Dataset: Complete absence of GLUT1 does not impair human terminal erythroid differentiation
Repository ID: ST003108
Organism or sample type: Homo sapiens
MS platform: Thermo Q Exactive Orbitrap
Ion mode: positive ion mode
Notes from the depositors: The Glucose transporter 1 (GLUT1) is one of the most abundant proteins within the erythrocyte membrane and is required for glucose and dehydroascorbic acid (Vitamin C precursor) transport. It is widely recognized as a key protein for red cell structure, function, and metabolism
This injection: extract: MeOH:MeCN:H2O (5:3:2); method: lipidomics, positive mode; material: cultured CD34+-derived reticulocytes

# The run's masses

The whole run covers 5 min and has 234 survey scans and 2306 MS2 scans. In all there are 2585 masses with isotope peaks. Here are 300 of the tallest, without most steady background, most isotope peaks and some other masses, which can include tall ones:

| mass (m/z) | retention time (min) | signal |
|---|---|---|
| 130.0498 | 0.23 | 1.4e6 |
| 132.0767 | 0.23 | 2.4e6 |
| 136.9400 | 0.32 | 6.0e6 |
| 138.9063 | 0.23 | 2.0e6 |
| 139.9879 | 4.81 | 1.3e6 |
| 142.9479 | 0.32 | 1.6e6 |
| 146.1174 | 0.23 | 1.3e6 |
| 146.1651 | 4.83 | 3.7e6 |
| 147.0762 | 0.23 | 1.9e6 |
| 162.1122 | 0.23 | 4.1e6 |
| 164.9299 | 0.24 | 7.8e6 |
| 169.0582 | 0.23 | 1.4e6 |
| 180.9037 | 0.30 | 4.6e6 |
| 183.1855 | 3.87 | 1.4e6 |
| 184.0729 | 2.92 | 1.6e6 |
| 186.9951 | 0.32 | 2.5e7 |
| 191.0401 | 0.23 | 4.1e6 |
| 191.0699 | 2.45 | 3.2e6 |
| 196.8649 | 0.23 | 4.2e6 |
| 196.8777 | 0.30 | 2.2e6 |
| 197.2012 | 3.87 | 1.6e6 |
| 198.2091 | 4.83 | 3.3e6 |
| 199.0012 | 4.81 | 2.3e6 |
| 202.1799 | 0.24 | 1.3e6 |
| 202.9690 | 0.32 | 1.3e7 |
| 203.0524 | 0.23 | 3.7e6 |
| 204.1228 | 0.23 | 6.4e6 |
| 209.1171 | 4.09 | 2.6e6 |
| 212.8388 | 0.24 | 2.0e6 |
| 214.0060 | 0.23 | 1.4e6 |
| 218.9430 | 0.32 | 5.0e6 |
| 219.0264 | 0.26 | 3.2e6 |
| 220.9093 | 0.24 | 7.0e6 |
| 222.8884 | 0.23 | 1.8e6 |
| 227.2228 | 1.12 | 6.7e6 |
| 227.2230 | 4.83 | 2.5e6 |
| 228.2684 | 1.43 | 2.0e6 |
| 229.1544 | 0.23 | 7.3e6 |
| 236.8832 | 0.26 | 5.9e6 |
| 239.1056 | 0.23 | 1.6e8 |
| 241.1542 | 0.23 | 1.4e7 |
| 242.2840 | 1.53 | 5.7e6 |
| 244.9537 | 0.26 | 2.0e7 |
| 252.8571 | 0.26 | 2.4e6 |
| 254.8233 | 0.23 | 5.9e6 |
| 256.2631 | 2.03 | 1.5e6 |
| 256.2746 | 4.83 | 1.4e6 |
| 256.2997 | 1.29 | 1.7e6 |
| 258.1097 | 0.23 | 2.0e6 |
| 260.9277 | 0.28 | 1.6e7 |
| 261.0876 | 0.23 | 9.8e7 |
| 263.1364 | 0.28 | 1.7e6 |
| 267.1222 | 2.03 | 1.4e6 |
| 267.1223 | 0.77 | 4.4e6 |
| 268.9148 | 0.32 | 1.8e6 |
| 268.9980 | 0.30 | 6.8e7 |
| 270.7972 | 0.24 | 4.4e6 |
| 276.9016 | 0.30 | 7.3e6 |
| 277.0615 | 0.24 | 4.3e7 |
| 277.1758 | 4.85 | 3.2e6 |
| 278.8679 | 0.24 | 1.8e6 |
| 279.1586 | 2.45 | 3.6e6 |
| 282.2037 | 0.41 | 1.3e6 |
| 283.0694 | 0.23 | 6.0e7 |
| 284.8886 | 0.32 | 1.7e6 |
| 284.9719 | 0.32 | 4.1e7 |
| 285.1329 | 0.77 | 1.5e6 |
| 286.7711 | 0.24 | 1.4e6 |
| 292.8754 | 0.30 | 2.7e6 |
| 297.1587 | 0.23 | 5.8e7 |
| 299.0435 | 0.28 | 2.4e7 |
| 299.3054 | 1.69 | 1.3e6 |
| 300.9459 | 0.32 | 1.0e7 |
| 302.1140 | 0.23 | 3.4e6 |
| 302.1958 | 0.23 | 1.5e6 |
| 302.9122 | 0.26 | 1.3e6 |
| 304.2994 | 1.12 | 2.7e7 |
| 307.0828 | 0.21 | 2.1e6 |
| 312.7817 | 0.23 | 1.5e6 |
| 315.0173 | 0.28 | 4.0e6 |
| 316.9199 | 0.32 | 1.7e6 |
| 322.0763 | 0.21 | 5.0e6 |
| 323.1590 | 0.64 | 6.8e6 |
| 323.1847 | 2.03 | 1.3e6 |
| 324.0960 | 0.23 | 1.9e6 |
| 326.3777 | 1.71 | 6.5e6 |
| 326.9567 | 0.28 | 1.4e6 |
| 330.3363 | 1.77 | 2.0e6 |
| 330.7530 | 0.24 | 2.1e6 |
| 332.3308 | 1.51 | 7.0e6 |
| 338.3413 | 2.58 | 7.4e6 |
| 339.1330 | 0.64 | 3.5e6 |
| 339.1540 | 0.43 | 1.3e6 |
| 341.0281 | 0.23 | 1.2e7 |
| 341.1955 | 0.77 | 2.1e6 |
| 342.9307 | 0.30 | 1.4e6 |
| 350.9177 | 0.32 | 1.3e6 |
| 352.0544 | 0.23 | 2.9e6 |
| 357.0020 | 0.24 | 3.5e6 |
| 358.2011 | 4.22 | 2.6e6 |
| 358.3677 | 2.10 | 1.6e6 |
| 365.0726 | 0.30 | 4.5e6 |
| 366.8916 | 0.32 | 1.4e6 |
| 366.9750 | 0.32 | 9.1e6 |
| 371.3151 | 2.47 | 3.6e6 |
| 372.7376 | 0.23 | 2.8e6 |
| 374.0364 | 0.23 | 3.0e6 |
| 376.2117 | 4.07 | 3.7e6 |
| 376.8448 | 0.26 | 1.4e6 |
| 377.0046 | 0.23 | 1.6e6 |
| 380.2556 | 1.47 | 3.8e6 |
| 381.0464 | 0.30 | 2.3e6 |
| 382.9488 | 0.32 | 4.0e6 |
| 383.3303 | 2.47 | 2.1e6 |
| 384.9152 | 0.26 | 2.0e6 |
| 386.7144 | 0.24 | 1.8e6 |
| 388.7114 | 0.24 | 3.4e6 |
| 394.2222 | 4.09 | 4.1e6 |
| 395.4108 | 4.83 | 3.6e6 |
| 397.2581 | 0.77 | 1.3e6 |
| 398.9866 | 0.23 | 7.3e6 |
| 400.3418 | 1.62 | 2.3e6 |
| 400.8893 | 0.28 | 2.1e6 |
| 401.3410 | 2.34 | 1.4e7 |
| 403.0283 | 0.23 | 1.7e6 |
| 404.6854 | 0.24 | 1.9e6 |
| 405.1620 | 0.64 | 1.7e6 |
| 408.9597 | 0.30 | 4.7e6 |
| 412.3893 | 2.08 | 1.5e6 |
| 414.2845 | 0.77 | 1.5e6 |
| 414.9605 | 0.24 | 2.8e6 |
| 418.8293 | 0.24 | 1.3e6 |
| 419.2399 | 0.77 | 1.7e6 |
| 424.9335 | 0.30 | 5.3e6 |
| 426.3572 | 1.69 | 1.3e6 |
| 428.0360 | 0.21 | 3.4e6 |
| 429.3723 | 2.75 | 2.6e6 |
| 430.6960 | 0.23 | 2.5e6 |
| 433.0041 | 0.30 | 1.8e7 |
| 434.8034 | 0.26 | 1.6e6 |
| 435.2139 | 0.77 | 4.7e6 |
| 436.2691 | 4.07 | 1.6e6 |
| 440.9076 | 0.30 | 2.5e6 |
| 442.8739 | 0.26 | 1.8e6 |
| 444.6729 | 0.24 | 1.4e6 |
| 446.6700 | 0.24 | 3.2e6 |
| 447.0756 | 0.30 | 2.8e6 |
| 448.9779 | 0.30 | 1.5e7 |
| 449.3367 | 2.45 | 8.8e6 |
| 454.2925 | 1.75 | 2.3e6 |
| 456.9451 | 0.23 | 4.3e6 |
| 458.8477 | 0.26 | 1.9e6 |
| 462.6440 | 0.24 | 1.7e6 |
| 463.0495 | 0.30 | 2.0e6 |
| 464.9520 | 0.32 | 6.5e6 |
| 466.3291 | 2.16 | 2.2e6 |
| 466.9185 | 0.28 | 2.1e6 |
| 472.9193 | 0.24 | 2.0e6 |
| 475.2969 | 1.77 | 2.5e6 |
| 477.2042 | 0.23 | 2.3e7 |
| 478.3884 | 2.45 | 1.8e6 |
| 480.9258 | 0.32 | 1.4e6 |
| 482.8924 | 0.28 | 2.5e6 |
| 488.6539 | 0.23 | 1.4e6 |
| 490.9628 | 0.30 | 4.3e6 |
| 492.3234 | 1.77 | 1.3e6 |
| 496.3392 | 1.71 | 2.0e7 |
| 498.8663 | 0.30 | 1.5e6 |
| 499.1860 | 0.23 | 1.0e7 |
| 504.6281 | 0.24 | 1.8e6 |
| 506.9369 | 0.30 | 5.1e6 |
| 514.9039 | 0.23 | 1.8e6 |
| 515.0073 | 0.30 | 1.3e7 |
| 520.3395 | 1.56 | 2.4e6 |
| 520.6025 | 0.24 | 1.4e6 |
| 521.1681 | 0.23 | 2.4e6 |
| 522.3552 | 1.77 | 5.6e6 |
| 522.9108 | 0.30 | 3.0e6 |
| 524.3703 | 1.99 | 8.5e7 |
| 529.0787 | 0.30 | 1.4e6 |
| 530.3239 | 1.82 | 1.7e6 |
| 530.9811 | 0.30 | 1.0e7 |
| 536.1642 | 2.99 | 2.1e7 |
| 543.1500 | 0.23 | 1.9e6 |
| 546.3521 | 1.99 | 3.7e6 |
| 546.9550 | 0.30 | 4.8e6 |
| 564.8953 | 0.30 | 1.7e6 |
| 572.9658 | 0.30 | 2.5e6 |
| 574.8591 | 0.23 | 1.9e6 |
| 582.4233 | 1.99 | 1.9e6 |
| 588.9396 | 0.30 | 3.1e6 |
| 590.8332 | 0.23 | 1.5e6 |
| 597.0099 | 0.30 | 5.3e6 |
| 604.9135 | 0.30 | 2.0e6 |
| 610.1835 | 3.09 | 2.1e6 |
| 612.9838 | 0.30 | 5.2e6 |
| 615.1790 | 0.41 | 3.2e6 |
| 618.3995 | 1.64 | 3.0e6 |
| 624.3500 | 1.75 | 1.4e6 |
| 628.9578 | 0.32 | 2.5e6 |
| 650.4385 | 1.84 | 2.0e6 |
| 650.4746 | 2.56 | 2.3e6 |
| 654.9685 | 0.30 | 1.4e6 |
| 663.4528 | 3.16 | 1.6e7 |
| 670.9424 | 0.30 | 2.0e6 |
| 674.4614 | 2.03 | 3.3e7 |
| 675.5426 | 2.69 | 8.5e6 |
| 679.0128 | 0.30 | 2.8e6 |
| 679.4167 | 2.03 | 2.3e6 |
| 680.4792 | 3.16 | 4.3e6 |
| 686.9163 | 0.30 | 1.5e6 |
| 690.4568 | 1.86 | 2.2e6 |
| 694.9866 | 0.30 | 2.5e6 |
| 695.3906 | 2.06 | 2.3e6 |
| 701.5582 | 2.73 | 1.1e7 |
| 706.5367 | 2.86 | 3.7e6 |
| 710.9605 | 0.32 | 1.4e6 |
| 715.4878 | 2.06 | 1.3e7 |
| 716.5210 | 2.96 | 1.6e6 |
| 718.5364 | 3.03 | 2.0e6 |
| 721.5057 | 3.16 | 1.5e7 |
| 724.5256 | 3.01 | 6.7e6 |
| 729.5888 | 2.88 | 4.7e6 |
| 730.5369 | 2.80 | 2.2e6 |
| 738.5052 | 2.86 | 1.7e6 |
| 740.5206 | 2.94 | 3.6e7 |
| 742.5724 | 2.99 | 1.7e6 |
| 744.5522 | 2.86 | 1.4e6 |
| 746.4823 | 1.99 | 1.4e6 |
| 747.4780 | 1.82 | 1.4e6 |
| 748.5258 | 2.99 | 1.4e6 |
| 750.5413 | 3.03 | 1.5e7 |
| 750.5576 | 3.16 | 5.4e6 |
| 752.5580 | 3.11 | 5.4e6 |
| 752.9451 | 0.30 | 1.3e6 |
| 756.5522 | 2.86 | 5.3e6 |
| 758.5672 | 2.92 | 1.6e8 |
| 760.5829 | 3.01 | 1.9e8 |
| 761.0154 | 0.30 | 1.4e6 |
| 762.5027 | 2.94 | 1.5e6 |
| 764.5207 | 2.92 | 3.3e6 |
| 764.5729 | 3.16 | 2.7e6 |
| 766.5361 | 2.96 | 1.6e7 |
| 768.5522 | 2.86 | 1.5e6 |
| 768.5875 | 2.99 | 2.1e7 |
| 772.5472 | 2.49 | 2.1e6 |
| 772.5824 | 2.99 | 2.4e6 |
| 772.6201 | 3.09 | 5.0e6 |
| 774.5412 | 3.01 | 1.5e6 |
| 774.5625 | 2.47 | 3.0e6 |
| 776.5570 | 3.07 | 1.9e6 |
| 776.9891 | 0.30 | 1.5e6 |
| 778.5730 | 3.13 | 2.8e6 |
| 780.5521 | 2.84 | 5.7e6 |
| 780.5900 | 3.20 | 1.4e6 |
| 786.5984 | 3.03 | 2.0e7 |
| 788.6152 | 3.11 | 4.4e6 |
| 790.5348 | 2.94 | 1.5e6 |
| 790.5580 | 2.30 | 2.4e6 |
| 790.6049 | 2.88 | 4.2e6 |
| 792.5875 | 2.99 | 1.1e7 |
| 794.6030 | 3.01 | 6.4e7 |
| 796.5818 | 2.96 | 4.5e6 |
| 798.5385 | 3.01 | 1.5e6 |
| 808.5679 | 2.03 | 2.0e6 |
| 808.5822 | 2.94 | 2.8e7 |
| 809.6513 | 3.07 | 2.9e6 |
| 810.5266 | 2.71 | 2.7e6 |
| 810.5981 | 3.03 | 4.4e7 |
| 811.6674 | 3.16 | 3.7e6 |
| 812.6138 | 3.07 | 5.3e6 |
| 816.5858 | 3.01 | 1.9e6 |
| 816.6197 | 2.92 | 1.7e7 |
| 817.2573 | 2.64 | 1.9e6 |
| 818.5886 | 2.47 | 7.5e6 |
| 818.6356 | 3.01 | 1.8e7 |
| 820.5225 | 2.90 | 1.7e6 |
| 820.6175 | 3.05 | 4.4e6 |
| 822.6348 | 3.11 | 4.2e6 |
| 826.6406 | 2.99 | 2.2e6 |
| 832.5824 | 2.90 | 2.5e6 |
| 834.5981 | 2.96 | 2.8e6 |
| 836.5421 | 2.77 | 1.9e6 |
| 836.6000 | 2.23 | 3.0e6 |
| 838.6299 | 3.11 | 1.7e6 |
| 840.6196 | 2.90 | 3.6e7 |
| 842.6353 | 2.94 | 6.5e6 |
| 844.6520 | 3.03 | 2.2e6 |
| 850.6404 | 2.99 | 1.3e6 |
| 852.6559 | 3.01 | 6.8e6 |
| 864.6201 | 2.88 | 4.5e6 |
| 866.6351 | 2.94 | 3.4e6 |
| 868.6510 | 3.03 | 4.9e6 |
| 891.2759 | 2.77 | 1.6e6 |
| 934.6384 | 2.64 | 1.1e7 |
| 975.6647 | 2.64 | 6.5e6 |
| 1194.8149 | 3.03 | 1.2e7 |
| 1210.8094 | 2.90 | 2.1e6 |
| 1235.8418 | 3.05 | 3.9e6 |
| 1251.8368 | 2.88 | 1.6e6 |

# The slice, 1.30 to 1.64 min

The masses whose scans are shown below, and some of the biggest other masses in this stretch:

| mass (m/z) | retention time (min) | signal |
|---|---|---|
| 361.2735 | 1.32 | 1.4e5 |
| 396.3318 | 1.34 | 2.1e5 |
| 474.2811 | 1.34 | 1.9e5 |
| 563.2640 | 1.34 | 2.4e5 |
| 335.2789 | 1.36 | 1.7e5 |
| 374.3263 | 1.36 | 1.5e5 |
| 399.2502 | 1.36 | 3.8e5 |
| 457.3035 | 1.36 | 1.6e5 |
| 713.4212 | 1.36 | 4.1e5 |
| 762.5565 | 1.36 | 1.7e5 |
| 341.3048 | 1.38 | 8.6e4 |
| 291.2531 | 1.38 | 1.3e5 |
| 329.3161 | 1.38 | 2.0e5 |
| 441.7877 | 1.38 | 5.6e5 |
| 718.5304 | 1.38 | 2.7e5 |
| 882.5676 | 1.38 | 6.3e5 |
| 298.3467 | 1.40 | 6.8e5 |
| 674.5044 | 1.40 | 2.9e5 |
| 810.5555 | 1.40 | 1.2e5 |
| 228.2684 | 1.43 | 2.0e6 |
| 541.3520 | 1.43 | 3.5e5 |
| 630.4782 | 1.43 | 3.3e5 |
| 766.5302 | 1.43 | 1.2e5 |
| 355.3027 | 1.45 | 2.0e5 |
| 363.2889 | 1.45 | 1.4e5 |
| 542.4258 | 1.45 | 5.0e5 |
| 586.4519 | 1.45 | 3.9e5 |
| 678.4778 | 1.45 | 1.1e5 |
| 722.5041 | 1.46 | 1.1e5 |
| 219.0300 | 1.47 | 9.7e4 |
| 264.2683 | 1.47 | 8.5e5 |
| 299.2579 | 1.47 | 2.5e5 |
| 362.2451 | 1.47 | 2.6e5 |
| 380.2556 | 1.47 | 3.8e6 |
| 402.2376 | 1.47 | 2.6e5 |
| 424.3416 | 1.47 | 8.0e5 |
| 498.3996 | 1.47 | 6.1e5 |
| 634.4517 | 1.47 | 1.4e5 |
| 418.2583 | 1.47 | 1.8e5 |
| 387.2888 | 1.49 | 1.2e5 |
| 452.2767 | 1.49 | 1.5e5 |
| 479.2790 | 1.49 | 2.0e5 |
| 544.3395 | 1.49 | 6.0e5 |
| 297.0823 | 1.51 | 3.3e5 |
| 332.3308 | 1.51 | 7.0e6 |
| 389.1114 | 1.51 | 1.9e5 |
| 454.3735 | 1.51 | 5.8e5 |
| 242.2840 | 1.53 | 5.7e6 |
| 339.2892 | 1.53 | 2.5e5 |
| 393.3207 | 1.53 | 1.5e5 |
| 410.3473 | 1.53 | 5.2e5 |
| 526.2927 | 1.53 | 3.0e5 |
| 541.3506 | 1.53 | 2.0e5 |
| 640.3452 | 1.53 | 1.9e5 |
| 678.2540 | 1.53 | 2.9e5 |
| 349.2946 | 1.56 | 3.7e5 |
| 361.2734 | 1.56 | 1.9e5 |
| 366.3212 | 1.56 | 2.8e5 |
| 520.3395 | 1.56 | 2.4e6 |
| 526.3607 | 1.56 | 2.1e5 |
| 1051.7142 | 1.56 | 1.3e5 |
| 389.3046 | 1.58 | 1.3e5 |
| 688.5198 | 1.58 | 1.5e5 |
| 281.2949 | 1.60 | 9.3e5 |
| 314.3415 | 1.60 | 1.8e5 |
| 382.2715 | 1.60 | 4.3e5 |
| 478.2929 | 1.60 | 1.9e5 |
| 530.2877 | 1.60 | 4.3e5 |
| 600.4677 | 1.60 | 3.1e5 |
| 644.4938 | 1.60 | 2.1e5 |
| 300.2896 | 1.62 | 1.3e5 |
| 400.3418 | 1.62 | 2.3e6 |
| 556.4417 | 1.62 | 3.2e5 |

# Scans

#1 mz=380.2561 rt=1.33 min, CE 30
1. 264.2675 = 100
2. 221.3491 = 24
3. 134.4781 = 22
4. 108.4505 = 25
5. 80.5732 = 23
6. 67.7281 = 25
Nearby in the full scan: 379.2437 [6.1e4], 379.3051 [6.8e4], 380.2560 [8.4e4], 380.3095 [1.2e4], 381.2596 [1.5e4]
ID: The ion is C18H39NO5P+. A better scan would help confirm this. Some main peaks are unassigned, so the spectrum may be mixed.

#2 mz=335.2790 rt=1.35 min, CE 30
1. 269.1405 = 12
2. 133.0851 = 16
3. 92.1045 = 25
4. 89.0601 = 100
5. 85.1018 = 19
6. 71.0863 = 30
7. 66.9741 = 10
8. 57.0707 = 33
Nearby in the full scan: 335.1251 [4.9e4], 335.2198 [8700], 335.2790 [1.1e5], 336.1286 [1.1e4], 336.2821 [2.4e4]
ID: Tentatively 2-[2-[2-(2-decoxyethoxy)ethoxy]ethoxy]ethanol, CCCCCCCCCCOCCOCCOCCOCCO or a related isomer (C18H38O5, [M+H]+). (p = 0.67).
Fragment ions: 57.0707 C4H9+; 71.0863 C5H11+; 85.1018 C6H13+

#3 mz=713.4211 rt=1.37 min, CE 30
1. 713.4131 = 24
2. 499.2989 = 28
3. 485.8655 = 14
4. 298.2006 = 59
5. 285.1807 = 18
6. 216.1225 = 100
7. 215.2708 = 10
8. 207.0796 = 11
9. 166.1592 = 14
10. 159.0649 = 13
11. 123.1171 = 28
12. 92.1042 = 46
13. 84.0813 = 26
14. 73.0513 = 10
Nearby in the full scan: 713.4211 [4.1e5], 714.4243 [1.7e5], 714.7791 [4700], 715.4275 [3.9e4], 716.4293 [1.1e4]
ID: No annotation.

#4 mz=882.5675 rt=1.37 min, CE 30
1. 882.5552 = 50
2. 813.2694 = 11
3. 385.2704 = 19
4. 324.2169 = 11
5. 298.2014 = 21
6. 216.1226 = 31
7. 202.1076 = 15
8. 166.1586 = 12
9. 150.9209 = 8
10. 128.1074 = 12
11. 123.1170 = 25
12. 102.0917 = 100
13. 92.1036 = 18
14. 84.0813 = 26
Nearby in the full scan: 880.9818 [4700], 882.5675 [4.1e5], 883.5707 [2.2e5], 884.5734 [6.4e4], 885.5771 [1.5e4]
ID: Unknown.

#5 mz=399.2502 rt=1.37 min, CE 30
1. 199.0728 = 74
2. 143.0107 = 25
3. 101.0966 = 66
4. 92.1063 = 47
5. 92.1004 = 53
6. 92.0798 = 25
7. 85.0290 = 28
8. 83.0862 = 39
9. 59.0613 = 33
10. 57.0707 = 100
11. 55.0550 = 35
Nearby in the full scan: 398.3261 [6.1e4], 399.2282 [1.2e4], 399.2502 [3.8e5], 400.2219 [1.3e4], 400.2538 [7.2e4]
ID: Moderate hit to Tri(butoxyethyl)phosphate, CCCCOCCOP(=O)(OCCOCCCC)OCCOCCCC; C18H39O7P as [M+H]+. The formula is firmer than the structure.
Fragment ions: 55.0550 C4H7+; 57.0707 C4H9+; 83.0862 C6H11+; 101.0966 C6H13O+; 143.0107 C2H8O5P+; 199.0728 C6H16O5P+

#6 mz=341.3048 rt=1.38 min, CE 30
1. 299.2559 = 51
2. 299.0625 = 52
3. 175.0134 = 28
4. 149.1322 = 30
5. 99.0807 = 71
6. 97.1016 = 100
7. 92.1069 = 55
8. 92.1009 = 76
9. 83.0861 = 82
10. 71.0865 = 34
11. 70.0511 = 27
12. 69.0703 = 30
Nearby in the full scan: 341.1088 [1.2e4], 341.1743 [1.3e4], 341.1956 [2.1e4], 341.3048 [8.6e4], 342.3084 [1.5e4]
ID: The ion is C21H41O3+. (p = 0.93).
Fragment ions: 69.0703 C5H9+; 71.0865 C5H11+; 83.0861 C6H11+; 97.1016 C7H13+; 99.0807 C6H11O+; 149.1322 C11H17+

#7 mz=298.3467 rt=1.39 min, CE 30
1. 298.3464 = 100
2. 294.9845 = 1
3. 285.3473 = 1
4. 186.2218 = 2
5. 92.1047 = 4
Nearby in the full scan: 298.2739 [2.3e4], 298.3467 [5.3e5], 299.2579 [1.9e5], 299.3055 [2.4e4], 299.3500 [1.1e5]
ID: The ion is C20H44N+.

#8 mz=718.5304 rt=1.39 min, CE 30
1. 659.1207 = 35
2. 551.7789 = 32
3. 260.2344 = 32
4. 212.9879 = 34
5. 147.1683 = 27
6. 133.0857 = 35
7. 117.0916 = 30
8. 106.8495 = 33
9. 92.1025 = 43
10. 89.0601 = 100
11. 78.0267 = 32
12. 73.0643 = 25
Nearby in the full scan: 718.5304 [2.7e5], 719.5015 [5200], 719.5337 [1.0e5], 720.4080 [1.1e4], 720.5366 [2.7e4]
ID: Tentatively CCCCCCCCCCCOCCOCCOCCOCCOCCOCCOCCOCCOCCOCCOCCOCCO or a related isomer (C35H72O13, [M+NH4]+). (p = 0.50).
Fragment ions: 73.0643 C4H9O+; 89.0601 C4H9O2+; 117.0916 C6H13O2+; 133.0857 C6H13O3+
Structure candidates for C35H72O13 [M+NH4]+, most likely first: CCCCCCCCCCCOCCOCCOCCOCCOCCOCCOCCOCCOCCOCCOCCOCCO, p=10%; not listed, p=90%

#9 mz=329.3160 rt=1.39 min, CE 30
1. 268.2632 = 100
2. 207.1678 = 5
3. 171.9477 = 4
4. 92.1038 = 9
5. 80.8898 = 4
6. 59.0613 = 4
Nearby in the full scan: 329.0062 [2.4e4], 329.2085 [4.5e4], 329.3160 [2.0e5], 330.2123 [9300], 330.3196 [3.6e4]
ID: Tentative composition C19H41N2O2+. (p = 0.89).
Fragment ions: 59.0613 C2H7N2+; 268.2632 C17H34NO+ (C2H7NO lost)
Structure candidates for C19H40N2O2 [M+H]+, most likely first: N,N-dimethyl-3-(tetradecanoylamino)propan-1-amine oxide, CCCCCCCCCCCCCC(=O)NCCC[N+](C)(C)[O-], p=13%; not listed, p=87%

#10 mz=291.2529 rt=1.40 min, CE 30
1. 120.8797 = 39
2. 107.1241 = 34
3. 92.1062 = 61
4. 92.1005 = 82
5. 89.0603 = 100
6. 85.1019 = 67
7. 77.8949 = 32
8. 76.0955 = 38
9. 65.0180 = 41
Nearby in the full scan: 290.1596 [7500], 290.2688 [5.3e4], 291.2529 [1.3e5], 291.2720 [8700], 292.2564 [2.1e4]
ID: Tentative composition C16H35O4+. Some main peaks are unassigned, so the spectrum may be mixed.

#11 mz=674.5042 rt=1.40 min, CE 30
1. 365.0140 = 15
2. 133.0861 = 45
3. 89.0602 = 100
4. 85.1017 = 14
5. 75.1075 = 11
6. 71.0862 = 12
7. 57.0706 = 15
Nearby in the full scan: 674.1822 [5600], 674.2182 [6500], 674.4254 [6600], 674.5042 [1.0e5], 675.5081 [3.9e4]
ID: Tentatively CCCCCCCCCCCOCCOCCOCCOCCOCCOCCOCCOCCOCCOCCOCCO or a related isomer (C33H68O12, [M+NH4]+). (p = 0.63). Class: Organooxygen compounds.
Fragment ions: 57.0706 C4H9+; 71.0862 C5H11+; 85.1017 C6H13+; 89.0602 C4H9O2+; 133.0861 C6H13O3+

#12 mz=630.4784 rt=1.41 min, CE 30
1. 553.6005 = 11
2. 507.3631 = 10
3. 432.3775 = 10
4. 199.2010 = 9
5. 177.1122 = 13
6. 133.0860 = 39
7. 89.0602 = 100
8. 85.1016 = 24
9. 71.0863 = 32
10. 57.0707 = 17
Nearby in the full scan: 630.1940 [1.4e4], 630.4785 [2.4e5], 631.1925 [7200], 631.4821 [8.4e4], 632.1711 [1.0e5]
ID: Tentatively CCCCCCCCCCCOCCOCCOCCOCCOCCOCCOCCOCCOCCOCCO or a related isomer (C31H64O11, [M+NH4]+). (p = 0.58). Class: Organooxygen compounds.
Fragment ions: 57.0707 C4H9+; 71.0863 C5H11+; 85.1016 C6H13+; 89.0602 C4H9O2+; 133.0860 C6H13O3+; 177.1122 C8H17O4+

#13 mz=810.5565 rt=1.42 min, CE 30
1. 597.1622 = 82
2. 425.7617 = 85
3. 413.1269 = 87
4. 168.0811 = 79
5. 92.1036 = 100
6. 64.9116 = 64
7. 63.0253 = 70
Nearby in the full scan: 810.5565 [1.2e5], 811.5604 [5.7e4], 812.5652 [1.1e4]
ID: The ion is C41H80NO14+. A better scan would help confirm this. Some main peaks are unassigned, so the spectrum may be mixed.

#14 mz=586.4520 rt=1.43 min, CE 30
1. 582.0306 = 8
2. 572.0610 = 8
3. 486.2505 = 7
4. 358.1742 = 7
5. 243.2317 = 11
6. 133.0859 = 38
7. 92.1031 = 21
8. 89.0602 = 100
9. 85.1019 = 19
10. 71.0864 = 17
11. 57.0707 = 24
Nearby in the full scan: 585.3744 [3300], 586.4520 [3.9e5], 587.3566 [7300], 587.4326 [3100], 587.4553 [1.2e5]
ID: Tentatively CCCCCCCCCCCOCCOCCOCCOCCOCCOCCOCCOCCOCCO or a related isomer (C29H60O10, [M+NH4]+). (p = 0.51).
Fragment ions: 57.0707 C4H9+; 71.0864 C5H11+; 85.1019 C6H13+; 89.0602 C4H9O2+; 133.0859 C6H13O3+; 243.2317 C15H31O2+

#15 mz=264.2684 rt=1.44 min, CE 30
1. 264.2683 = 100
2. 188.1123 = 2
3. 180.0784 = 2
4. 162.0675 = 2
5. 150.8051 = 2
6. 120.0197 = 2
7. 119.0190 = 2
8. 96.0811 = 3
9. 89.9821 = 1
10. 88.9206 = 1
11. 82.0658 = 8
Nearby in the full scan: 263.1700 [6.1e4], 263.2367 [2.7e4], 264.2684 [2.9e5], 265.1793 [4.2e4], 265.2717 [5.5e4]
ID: The ion is C18H34N+.

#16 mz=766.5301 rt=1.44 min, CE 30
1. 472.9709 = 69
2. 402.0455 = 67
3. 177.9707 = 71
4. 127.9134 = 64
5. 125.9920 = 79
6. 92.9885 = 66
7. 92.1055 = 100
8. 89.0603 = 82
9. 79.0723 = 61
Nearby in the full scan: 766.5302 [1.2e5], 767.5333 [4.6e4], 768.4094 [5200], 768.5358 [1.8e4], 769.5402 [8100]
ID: The ion is C39H76NO13+. A better scan would help confirm this. Some main peaks are unassigned, so the spectrum may be mixed.

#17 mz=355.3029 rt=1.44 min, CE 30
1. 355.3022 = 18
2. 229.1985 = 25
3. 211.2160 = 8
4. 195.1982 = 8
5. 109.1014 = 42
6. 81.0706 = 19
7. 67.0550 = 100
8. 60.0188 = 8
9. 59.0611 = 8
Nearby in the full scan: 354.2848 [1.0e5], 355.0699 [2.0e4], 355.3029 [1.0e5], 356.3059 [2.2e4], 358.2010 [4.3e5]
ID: Candidate ion formulas, none certain: C22H43OS+ 0.18.

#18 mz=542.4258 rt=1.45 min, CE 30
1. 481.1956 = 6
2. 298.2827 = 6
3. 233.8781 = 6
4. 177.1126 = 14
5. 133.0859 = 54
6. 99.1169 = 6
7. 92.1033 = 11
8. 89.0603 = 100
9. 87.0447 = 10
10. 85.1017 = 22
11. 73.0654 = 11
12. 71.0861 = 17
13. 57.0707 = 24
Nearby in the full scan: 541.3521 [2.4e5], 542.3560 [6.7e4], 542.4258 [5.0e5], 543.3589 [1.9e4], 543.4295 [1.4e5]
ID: Tentatively CCCCCCCCCCCOCCOCCOCCOCCOCCOCCOCCOCCO or a related isomer (C27H56O9, [M+NH4]+). (p = 0.60). Class: Organooxygen compounds.
Fragment ions: 57.0707 C4H9+; 71.0861 C5H11+; 73.0654 C4H9O+; 85.1017 C6H13+; 87.0447 C4H7O2+; 89.0603 C4H9O2+; 99.1169 C7H15+; 133.0859 C6H13O3+; 177.1126 C8H17O4+

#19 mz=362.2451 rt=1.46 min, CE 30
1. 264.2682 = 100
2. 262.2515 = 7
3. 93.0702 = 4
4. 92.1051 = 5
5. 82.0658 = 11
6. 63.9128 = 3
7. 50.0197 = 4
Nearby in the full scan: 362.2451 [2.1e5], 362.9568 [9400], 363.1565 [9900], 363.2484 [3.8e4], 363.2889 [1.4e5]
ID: The ion is C18H37NO4P+.

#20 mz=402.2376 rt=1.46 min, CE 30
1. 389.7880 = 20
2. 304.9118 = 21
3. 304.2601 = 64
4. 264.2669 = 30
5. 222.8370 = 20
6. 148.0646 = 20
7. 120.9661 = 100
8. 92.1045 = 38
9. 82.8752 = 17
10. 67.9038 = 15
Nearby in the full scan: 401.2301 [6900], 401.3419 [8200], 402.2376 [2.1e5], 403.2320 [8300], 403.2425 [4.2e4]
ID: The ion is C18H38NNaO5P+. Some main peaks are unassigned, so the spectrum may be mixed.

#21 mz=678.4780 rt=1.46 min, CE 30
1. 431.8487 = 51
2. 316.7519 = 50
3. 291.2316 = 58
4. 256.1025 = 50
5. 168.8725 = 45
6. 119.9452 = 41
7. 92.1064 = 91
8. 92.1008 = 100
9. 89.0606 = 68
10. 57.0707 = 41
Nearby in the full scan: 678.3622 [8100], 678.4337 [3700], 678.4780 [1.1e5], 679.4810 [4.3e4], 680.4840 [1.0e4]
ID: Tentative composition C35H68NO11+. A better scan would help confirm this. Some main peaks are unassigned, so the spectrum may be mixed.

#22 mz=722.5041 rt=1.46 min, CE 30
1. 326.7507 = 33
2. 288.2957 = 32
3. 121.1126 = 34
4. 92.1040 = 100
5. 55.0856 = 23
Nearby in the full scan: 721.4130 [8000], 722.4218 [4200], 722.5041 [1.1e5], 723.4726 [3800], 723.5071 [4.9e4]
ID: The ion is C37H72NO12+. A better scan would help confirm this. Some main peaks are unassigned, so the spectrum may be mixed.

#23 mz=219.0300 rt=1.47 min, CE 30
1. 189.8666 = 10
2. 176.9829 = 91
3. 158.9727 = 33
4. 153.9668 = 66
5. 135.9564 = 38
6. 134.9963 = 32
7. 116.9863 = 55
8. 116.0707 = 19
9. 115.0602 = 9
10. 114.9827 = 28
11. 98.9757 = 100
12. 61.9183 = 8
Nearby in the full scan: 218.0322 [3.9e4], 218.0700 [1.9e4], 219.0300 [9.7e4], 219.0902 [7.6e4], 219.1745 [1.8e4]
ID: Reads as inorganic or metal-containing ion. (p = 0.80) The spectrum may be mixed.

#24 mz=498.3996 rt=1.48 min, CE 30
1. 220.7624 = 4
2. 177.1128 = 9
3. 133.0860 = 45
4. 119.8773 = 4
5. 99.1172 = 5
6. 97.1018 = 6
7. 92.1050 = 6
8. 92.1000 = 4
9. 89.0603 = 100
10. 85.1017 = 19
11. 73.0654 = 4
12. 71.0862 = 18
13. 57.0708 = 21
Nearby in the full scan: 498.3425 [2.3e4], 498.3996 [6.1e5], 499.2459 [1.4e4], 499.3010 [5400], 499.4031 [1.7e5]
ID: Tentatively CCCCCCCCCCCOCCOCCOCCOCCOCCOCCOCCO or a related isomer (C25H52O8, [M+NH4]+). (p = 0.69).
Fragment ions: 57.0708 C4H9+; 71.0862 C5H11+; 73.0654 C4H9O+; 85.1017 C6H13+; 89.0603 C4H9O2+; 97.1018 C7H13+; 99.1172 C7H15+; 133.0860 C6H13O3+; 177.1128 C8H17O4+

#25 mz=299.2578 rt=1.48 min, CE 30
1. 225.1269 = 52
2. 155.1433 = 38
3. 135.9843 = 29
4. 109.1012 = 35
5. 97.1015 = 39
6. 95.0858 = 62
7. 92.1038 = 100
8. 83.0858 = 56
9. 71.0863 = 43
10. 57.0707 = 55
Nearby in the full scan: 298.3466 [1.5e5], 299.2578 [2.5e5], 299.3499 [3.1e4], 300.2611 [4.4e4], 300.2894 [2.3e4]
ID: The ion is C18H35O3+. (p = 0.99).
Fragment ions: 57.0707 C4H9+; 71.0863 C5H11+; 83.0858 C6H11+; 95.0858 C7H11+; 97.1015 C7H13+; 109.1012 C8H13+; 155.1433 C10H19O+

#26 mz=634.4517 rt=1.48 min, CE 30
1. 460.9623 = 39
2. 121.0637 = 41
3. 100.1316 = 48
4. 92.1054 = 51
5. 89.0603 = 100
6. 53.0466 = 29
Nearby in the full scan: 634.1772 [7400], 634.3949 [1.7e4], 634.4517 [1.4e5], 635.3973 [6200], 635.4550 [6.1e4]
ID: Tentatively Nonoxynol-9, CCCCCCCCCc1ccc(OCCOCCOCCOCCOCCOCCOCCOCCOCCO)cc1 (C33H60O10, [M+NH4]+).

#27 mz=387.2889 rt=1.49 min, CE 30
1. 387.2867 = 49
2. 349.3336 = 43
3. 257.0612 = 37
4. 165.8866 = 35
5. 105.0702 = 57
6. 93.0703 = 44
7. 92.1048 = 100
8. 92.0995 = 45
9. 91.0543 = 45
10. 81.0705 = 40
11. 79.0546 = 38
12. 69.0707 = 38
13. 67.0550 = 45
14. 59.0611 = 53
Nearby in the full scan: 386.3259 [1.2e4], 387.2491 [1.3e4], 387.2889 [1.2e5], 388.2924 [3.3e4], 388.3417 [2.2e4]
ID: Tentative composition C25H39O3+.

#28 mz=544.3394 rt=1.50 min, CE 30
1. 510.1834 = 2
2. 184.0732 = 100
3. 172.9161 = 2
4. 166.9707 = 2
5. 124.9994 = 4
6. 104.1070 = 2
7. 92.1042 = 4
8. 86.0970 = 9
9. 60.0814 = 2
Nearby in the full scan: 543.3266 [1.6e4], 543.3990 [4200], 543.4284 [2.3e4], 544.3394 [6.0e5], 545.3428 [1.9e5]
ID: lysophosphatidylcholine; LPC 20:4; C28H50NO7P; [M+H]+.
Fragment ions: 86.0970 C5H12N+; 124.9994 C2H6O4P+; 184.0732 C5H15NO4P+

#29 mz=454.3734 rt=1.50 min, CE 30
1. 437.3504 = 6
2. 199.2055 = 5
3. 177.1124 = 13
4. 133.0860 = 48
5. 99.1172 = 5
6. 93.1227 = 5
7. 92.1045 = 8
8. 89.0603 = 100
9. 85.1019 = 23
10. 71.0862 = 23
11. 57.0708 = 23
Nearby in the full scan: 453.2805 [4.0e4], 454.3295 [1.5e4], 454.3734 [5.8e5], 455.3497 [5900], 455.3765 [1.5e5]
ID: Tentatively CCCCCCCCCCCOCCOCCOCCOCCOCCOCCO or a related isomer (C23H48O7, [M+NH4]+). (p = 0.66). Class: Organooxygen compounds.
Fragment ions: 57.0708 C4H9+; 71.0862 C5H11+; 85.1019 C6H13+; 89.0603 C4H9O2+; 99.1172 C7H15+; 133.0860 C6H13O3+; 177.1124 C8H17O4+; 199.2055 C13H27O+; 437.3504 C23H49O7+ (NH3 lost)

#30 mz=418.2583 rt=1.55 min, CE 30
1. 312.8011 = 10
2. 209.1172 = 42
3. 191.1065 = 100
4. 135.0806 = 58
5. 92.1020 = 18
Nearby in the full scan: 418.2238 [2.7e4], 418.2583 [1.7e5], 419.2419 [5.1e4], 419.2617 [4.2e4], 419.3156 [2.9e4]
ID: C24H36NO5+; most likely C24H32O5 as [M+NH4]+. No structure assigned. (p = 0.85). Class: Benzene and substituted derivatives.
Fragment ions: 135.0806 C9H11O+; 191.1065 C12H15O2+; 209.1172 C12H17O3+

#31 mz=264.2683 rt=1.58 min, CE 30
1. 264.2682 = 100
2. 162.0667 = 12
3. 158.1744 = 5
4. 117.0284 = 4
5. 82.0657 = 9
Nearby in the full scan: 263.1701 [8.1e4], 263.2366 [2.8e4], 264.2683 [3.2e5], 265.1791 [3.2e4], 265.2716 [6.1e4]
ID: Tentative composition C18H34N+. May be an in-source fragment.

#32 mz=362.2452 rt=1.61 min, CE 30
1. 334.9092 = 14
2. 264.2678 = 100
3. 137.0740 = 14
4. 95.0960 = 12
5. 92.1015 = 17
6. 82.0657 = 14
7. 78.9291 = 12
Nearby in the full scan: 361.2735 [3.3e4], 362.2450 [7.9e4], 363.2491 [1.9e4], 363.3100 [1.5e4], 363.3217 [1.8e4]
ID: The ion is C18H37NO4P+.

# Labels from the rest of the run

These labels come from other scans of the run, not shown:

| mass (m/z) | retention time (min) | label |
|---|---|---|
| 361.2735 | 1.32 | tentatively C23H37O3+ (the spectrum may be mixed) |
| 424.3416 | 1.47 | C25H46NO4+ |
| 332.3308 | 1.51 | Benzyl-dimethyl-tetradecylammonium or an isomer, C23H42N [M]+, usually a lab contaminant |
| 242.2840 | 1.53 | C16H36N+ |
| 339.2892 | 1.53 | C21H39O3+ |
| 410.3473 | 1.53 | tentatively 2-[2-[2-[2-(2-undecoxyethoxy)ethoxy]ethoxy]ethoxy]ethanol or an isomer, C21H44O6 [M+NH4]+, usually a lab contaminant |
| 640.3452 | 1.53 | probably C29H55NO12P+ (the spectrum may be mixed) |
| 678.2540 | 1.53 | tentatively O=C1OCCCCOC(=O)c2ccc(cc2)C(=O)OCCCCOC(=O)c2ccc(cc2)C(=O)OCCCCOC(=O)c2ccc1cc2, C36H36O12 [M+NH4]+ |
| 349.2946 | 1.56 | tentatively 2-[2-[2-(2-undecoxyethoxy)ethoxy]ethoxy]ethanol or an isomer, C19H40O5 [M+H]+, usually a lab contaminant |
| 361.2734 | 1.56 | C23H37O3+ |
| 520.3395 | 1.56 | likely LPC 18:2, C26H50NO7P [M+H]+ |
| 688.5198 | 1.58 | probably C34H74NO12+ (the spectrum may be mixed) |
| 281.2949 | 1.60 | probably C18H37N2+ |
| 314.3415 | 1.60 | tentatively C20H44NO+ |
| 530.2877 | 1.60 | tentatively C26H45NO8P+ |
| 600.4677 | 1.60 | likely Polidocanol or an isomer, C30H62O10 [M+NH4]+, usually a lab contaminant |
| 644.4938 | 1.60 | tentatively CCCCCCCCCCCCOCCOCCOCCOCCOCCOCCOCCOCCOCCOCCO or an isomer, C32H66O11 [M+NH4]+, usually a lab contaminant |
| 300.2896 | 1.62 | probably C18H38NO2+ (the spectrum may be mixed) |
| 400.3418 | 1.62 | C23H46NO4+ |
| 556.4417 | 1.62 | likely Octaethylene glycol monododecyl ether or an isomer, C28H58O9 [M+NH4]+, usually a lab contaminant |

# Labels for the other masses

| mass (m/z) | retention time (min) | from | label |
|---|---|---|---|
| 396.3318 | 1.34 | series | likely an ethoxylated polymer, one of a series 44.026 Da apart in neutral mass |
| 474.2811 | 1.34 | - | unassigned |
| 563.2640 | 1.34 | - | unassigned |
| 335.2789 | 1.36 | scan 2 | tentatively 2-[2-[2-(2-decoxyethoxy)ethoxy]ethoxy]ethanol or an isomer, C18H38O5 [M+H]+, usually a lab contaminant |
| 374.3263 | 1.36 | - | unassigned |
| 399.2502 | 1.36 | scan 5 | tentatively Tri(butoxyethyl)phosphate or an isomer, C18H39O7P [M+H]+, usually a lab contaminant |
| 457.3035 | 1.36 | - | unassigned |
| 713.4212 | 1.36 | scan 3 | unassigned |
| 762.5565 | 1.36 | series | likely an ethoxylated polymer, one of a series 44.026 Da apart in neutral mass |
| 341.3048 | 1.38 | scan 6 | C21H41O3+ |
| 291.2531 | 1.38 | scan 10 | tentatively C16H35O4+ (the spectrum may be mixed) |
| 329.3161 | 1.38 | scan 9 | tentatively C19H41N2O2+ |
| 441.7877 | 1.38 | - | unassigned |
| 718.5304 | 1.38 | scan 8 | tentatively CCCCCCCCCCCOCCOCCOCCOCCOCCOCCOCCOCCOCCOCCOCCOCCO or an isomer, C35H72O13 [M+NH4]+, usually a lab contaminant |
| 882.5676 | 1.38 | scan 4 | unassigned |
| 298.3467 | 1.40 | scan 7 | probably C20H44N+ |
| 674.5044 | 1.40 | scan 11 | tentatively CCCCCCCCCCCOCCOCCOCCOCCOCCOCCOCCOCCOCCOCCOCCO or an isomer, C33H68O12 [M+NH4]+, usually a lab contaminant |
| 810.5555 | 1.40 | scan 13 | probably C41H80NO14+ (the spectrum may be mixed) |
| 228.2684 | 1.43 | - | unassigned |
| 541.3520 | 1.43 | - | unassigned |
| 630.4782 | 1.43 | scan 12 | tentatively CCCCCCCCCCCOCCOCCOCCOCCOCCOCCOCCOCCOCCOCCO or an isomer, C31H64O11 [M+NH4]+, usually a lab contaminant |
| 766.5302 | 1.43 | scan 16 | probably C39H76NO13+ (the spectrum may be mixed) |
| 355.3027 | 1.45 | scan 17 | unassigned |
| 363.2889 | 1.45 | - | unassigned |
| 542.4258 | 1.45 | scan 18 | tentatively CCCCCCCCCCCOCCOCCOCCOCCOCCOCCOCCOCCO or an isomer, C27H56O9 [M+NH4]+, usually a lab contaminant |
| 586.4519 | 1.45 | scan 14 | tentatively CCCCCCCCCCCOCCOCCOCCOCCOCCOCCOCCOCCOCCO or an isomer, C29H60O10 [M+NH4]+, usually a lab contaminant |
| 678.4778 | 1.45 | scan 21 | tentatively C35H68NO11+ (the spectrum may be mixed) |
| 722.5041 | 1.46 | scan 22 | probably C37H72NO12+ (the spectrum may be mixed) |
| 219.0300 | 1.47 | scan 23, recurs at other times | probably an inorganic or metal-containing ion (perhaps background, or a peak's tail) |
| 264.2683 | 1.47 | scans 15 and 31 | probably C18H34N+ |
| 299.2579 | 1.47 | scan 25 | C18H35O3+ |
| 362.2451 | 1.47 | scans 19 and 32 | probably C18H37NO4P+ |
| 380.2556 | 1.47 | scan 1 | probably C18H39NO5P+ (the spectrum may be mixed) |
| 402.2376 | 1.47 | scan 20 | probably C18H38NNaO5P+ (the spectrum may be mixed) |
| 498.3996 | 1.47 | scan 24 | tentatively CCCCCCCCCCCOCCOCCOCCOCCOCCOCCOCCO or an isomer, C25H52O8 [M+NH4]+, usually a lab contaminant |
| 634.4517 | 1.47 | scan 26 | tentatively Nonoxynol-9, C33H60O10 [M+NH4]+, usually a lab contaminant |
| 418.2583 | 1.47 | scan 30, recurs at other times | probably C24H32O5 [M+NH4]+ (perhaps background, or a peak's tail) |
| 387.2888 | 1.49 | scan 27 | tentatively C25H39O3+ |
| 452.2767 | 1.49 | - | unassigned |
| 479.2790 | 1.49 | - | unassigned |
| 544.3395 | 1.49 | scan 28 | LPC 20:4, C28H50NO7P [M+H]+ |
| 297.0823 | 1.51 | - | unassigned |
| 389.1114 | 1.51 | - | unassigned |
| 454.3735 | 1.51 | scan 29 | tentatively CCCCCCCCCCCOCCOCCOCCOCCOCCOCCO or an isomer, C23H48O7 [M+NH4]+, usually a lab contaminant |
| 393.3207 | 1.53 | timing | probably [M+H]+ of the molecule that gives 410.3473 (C21H44O6), usually a lab contaminant |
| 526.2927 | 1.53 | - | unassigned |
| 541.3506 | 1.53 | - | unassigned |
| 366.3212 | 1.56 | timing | probably [M+NH4]+ of the molecule that gives 349.2946 (C19H40O5), usually a lab contaminant |
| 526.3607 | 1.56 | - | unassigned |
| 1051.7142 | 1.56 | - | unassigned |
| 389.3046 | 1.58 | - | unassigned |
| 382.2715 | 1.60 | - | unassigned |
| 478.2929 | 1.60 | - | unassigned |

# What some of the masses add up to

- At 1.53 min, 2 masses probably come from one molecule, tentatively 2-[2-[2-[2-(2-undecoxyethoxy)ethoxy]ethoxy]ethoxy]ethanol or an isomer (C21H44O6), usually a lab contaminant: 410.3473 [M+NH4]+ and 393.3207 [M+H]+.
- At 1.56 min, 2 masses probably come from one molecule, tentatively 2-[2-[2-(2-undecoxyethoxy)ethoxy]ethoxy]ethanol or an isomer (C19H40O5), usually a lab contaminant: 349.2946 [M+H]+ and 366.3212 [M+NH4]+.